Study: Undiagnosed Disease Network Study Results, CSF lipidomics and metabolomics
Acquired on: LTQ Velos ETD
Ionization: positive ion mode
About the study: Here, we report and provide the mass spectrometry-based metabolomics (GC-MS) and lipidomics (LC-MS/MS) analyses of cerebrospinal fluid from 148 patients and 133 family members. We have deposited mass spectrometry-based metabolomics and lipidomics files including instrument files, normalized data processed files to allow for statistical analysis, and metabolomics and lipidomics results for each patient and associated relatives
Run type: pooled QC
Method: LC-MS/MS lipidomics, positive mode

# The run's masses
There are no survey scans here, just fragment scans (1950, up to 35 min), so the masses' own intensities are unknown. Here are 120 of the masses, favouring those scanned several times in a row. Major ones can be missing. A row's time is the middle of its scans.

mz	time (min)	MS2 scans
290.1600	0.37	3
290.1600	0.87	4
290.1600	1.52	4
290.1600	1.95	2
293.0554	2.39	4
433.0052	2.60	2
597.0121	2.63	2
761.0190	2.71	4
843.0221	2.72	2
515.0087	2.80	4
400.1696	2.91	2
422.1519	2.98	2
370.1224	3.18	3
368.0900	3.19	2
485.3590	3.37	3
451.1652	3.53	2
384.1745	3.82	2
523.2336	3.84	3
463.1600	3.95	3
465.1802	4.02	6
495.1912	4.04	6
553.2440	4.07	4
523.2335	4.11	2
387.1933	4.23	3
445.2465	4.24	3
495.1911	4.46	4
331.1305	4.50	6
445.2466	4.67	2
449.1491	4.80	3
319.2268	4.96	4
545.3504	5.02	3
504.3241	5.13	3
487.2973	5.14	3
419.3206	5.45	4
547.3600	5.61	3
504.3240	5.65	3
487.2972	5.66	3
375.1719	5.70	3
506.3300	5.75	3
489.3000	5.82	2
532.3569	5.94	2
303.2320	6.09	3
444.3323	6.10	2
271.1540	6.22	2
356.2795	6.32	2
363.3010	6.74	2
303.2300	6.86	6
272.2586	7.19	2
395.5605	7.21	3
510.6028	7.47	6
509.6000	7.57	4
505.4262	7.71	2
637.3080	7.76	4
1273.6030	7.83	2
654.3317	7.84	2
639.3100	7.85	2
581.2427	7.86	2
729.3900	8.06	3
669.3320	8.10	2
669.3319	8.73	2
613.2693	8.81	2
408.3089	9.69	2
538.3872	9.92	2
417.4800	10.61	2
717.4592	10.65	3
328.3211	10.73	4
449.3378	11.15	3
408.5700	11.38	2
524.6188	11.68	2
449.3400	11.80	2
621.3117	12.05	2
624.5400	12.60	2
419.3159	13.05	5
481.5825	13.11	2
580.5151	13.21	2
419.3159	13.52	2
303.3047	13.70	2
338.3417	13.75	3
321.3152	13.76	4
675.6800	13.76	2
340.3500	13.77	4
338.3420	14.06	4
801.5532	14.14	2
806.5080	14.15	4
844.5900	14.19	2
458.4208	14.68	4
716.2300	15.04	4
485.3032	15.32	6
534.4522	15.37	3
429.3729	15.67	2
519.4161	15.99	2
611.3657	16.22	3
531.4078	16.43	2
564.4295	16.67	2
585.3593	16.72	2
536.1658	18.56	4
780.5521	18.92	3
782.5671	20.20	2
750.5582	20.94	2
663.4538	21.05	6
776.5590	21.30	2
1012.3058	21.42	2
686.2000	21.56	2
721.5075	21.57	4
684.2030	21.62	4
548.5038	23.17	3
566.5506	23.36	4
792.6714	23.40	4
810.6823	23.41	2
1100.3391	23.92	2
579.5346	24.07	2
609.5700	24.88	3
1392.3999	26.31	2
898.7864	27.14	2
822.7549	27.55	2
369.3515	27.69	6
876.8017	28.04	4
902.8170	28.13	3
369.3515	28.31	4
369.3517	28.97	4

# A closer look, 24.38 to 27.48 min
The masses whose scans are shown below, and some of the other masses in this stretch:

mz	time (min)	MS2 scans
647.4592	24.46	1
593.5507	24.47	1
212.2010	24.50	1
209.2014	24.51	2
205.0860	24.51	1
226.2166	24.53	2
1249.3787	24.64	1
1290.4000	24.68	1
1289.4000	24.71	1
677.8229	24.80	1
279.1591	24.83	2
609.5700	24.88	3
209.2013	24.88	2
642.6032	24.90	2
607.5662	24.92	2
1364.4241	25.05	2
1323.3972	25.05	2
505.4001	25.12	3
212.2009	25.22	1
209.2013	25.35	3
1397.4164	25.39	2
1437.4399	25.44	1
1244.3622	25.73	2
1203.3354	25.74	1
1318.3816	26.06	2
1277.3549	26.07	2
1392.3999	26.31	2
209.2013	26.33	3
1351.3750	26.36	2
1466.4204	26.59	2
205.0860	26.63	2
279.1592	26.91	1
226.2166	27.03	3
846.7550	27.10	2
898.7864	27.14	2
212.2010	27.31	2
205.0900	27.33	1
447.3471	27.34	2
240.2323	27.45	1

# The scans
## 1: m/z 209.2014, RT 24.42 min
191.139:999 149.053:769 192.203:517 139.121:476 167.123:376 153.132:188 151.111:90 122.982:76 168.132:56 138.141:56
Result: The ion is C13H25N2+. This scan alone may not settle the call.

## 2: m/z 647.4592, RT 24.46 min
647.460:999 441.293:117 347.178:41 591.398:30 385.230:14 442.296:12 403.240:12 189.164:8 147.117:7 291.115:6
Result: [M+H]+ of C42H63O3P; best candidate, uncertain: Irgafos 168, CC(C)(C)c1ccc(OP(Oc2ccc(C(C)(C)C)cc2C(C)(C)C)Oc2ccc(C(C)(C)C)cc2C(C)(C)C)c(C(C)(C)C)c1. Estimated probability 0.61.
Chance of each structure for C42H63O3P [M+H]+: Irgafos 168, CC(C)(C)c1ccc(OP(Oc2ccc(C(C)(C)C)cc2C(C)(C)C)Oc2ccc(C(C)(C)C)cc2C(C)(C)C)c(C(C)(C)C)c1 (61%); tris(3,5-ditert-butylphenyl) phosphite, CC(C)(C)c1cc(OP(Oc2cc(C(C)(C)C)cc(C(C)(C)C)c2)Oc2cc(C(C)(C)C)cc(C(C)(C)C)c2)cc(C(C)(C)C)c1 (7%); something else (32%)
Annotated peaks: m/z 147.117 C11H15+; m/z 189.164 C14H21+; m/z 291.115 C16H20O3P+; m/z 347.178 C20H28O3P+; m/z 403.240 C24H36O3P+; m/z 591.398 C38H56O3P+; m/z 647.460 C42H64O3P+ precursor

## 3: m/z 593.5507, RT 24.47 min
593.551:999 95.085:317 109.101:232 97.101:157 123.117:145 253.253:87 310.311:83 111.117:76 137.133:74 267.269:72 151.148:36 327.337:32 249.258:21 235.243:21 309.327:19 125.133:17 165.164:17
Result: Best ion formula, uncertain: C38H73O4+.
Annotated peaks: m/z 95.085 C7H11+; m/z 97.101 C7H13+; m/z 109.101 C8H13+; m/z 111.117 C8H15+; m/z 123.117 C9H15+; m/z 125.133 C9H17+; m/z 137.133 C10H17+; m/z 151.148 C11H19+; m/z 165.164 C12H21+; m/z 235.243 C17H31+; m/z 249.258 C18H33+; m/z 253.253 C17H33O+; m/z 267.269 C18H35O+; m/z 593.551 C38H73O4+ precursor

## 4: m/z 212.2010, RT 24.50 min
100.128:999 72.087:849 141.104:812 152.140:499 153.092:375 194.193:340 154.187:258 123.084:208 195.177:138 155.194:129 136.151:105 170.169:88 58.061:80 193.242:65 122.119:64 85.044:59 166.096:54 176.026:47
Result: Best ion formula, uncertain: C13H26NO+.

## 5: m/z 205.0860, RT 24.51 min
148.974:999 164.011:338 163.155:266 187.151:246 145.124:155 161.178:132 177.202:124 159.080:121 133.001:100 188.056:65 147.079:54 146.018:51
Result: Best ion formula, uncertain: C12H13O3+. This scan alone may not settle the call. Some main peaks are unassigned, so the spectrum may be mixed.

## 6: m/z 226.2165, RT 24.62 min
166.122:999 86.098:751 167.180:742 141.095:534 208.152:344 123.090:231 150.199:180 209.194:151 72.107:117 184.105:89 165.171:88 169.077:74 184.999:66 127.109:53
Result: Best ion formula, uncertain: C14H28NO+.

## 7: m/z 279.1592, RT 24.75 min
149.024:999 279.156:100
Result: Likely formula C16H22O4 ([M+H]+, ion C16H23O4+). Estimated probability 0.87. Class: Benzene and substituted derivatives. This scan alone may not settle the call.
Annotated peaks: m/z 149.024 C8H5O3+; m/z 279.156 C16H23O4+ precursor

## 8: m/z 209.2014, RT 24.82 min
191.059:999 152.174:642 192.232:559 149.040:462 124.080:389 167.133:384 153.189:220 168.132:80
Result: Best ion formula, uncertain: C13H25N2+. This scan alone may not settle the call.

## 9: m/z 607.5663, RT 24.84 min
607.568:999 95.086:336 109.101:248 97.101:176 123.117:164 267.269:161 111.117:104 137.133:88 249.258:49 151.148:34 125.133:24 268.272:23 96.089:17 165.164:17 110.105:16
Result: The ion is C39H75O4+. Estimated probability 1.00. Class: Glycerolipids.
Annotated peaks: m/z 95.086 C7H11+; m/z 97.101 C7H13+; m/z 109.101 C8H13+; m/z 111.117 C8H15+; m/z 123.117 C9H15+; m/z 125.133 C9H17+; m/z 137.133 C10H17+; m/z 151.148 C11H19+; m/z 165.164 C12H21+; m/z 249.258 C18H33+; m/z 267.269 C18H35O+; m/z 607.568 C39H75O4+ precursor

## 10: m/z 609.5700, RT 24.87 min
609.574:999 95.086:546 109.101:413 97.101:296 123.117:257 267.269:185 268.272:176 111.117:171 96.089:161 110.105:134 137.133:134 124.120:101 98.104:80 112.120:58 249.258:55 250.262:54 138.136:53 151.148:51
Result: Formula candidates: C41H73N2O+ 0.12. Low-mass fragments fit 151.148 C11H19+, 137.133 C10H17+, 123.117 C9H15+, 111.117 C8H15+, 109.101 C8H13+, 97.101 C7H13+, 95.086 C7H11+.

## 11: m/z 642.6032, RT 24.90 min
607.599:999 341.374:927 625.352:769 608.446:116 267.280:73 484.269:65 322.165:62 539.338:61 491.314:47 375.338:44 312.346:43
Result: Best ion formula, uncertain: C39H80NO5+.

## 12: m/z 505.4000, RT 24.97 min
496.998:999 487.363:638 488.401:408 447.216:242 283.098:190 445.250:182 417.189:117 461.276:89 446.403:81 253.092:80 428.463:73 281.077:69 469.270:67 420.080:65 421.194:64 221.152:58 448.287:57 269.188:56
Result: Best ion formula, uncertain: C30H53N2O4+. This scan alone may not settle the call.

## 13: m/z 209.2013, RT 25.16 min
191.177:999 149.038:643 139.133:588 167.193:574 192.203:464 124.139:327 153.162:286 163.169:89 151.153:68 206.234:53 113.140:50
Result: The ion is C13H25N2+. This scan alone may not settle the call.

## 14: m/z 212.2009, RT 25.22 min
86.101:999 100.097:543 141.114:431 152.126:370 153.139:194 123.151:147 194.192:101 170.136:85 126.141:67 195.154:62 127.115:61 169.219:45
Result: Best ion formula, uncertain: C13H26NO+.

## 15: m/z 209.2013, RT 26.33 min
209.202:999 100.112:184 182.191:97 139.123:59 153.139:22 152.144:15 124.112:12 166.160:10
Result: Likely formula C13H24N2 ([M+H]+, ion C13H25N2+). Estimated probability 0.82.
Annotated peaks: m/z 100.112 C6H14N+; m/z 124.112 C8H14N+; m/z 139.123 C8H15N2+; m/z 152.144 C10H18N+; m/z 153.139 C9H17N2+; m/z 166.160 C11H20N+; m/z 182.191 C12H24N+; m/z 209.202 C13H25N2+ precursor

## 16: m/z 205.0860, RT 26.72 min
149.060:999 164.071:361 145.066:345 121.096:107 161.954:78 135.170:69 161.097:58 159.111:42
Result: The ion is C12H13O3+. Estimated probability 0.94.
Annotated peaks: m/z 145.066 C10H9O+; m/z 149.060 C9H9O2+

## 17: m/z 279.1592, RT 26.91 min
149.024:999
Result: Likely formula C16H22O4 ([M+H]+, ion C16H23O4+). Estimated probability 0.91. Class: Benzene and substituted derivatives.
Annotated peaks: m/z 149.024 C8H5O3+

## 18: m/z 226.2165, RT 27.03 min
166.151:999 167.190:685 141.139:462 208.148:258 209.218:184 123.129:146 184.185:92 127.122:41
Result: Best ion formula, uncertain: C14H28NO+. This scan alone may not settle the call.

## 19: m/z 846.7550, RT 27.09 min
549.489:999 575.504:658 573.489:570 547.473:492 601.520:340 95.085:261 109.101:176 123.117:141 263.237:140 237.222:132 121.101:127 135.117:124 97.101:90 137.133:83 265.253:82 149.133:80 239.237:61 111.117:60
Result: [M+NH4]+ of TG 50:3, C53H96O6 (rule-based lipid annotation).
Annotated peaks: m/z 95.085 C7H11+; m/z 97.101 C7H13+; m/z 109.101 C8H13+; m/z 111.117 C8H15+; m/z 121.101 C9H13+; m/z 123.117 C9H15+; m/z 135.117 C10H15+; m/z 137.133 C10H17+; m/z 149.133 C11H17+; m/z 237.222 C16H29O+; m/z 239.237 C16H31O+; m/z 263.237 C18H31O+; m/z 265.253 C18H33O+; m/z 547.473 C35H63O4+; m/z 549.489 C35H65O4+; m/z 573.489 C37H65O4+; m/z 575.504 C37H67O4+; m/z 601.520 C39H69O4+

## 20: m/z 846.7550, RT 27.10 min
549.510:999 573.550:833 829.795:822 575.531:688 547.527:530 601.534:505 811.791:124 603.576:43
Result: The ion is C53H100NO6+. This scan alone may not settle the call.

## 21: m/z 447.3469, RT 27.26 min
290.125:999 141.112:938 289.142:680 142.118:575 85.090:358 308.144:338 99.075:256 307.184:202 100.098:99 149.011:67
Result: Best ion formula, uncertain: C28H47O4+. This scan alone may not settle the call. Some main peaks are unassigned, so the spectrum may be mixed.

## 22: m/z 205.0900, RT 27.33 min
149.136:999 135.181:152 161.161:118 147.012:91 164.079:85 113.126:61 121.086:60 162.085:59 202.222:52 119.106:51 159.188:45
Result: Low-mass fragments fit 121.086 C5H13O3+, 119.106 C6H15O2+.

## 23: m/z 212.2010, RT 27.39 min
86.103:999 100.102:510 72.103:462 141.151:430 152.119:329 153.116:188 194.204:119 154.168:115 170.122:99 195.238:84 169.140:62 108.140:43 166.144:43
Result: Best ion formula, uncertain: C13H26NO+.

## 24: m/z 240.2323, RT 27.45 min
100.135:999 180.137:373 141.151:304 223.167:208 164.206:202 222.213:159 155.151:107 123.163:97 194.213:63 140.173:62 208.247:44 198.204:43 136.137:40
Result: Best ion formula, uncertain: C15H30NO+. This scan alone may not settle the call.

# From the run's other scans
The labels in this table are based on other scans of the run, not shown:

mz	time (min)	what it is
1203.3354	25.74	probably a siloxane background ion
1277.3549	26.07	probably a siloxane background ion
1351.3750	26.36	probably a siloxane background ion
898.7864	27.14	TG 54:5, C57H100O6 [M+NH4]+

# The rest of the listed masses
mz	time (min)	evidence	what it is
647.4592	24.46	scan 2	tentatively Irgafos 168, C42H63O3P [M+H]+, usually a lab contaminant
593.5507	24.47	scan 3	tentatively C38H73O4+
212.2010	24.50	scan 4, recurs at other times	tentatively C13H26NO+ (perhaps background, or a peak's tail)
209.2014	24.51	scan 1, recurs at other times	probably C13H25N2+ (perhaps background, or a peak's tail)
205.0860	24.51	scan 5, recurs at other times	tentatively C12H13O3+ (the spectrum may be mixed) (perhaps background, or a peak's tail)
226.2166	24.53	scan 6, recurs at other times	tentatively C14H28NO+ (perhaps background, or a peak's tail)
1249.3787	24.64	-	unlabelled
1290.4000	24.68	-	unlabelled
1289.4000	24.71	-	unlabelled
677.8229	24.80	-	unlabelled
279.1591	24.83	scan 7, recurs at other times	probably C16H22O4 [M+H]+ (perhaps background, or a peak's tail)
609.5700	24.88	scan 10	unlabelled
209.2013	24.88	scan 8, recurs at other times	tentatively C13H25N2+ (perhaps background, or a peak's tail)
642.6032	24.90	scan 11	tentatively C39H80NO5+
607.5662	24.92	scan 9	C39H75O4+
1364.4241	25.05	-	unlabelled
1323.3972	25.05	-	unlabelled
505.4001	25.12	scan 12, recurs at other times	tentatively C30H53N2O4+ (perhaps background, or a peak's tail)
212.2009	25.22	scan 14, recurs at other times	tentatively C13H26NO+ (perhaps background, or a peak's tail)
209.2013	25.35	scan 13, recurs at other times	probably C13H25N2+ (perhaps background, or a peak's tail)
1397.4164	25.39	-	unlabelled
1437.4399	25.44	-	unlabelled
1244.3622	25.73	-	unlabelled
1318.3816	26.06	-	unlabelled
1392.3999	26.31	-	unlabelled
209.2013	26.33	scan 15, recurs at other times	probably C13H24N2 [M+H]+ (perhaps background, or a peak's tail)
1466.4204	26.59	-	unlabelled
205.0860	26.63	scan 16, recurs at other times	C12H13O3+ (perhaps background, or a peak's tail)
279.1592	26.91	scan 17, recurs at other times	probably C16H22O4 [M+H]+ (perhaps background, or a peak's tail)
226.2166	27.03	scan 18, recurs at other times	tentatively C14H28NO+ (perhaps background, or a peak's tail)
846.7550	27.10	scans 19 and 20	TG 50:3, C53H96O6 [M+NH4]+
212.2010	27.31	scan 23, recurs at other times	tentatively C13H26NO+ (perhaps background, or a peak's tail)
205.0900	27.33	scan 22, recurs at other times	unlabelled (perhaps background, or a peak's tail)
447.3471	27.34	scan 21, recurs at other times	tentatively C28H47O4+ (the spectrum may be mixed) (perhaps background, or a peak's tail)
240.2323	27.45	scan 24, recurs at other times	tentatively C15H30NO+ (perhaps background, or a peak's tail)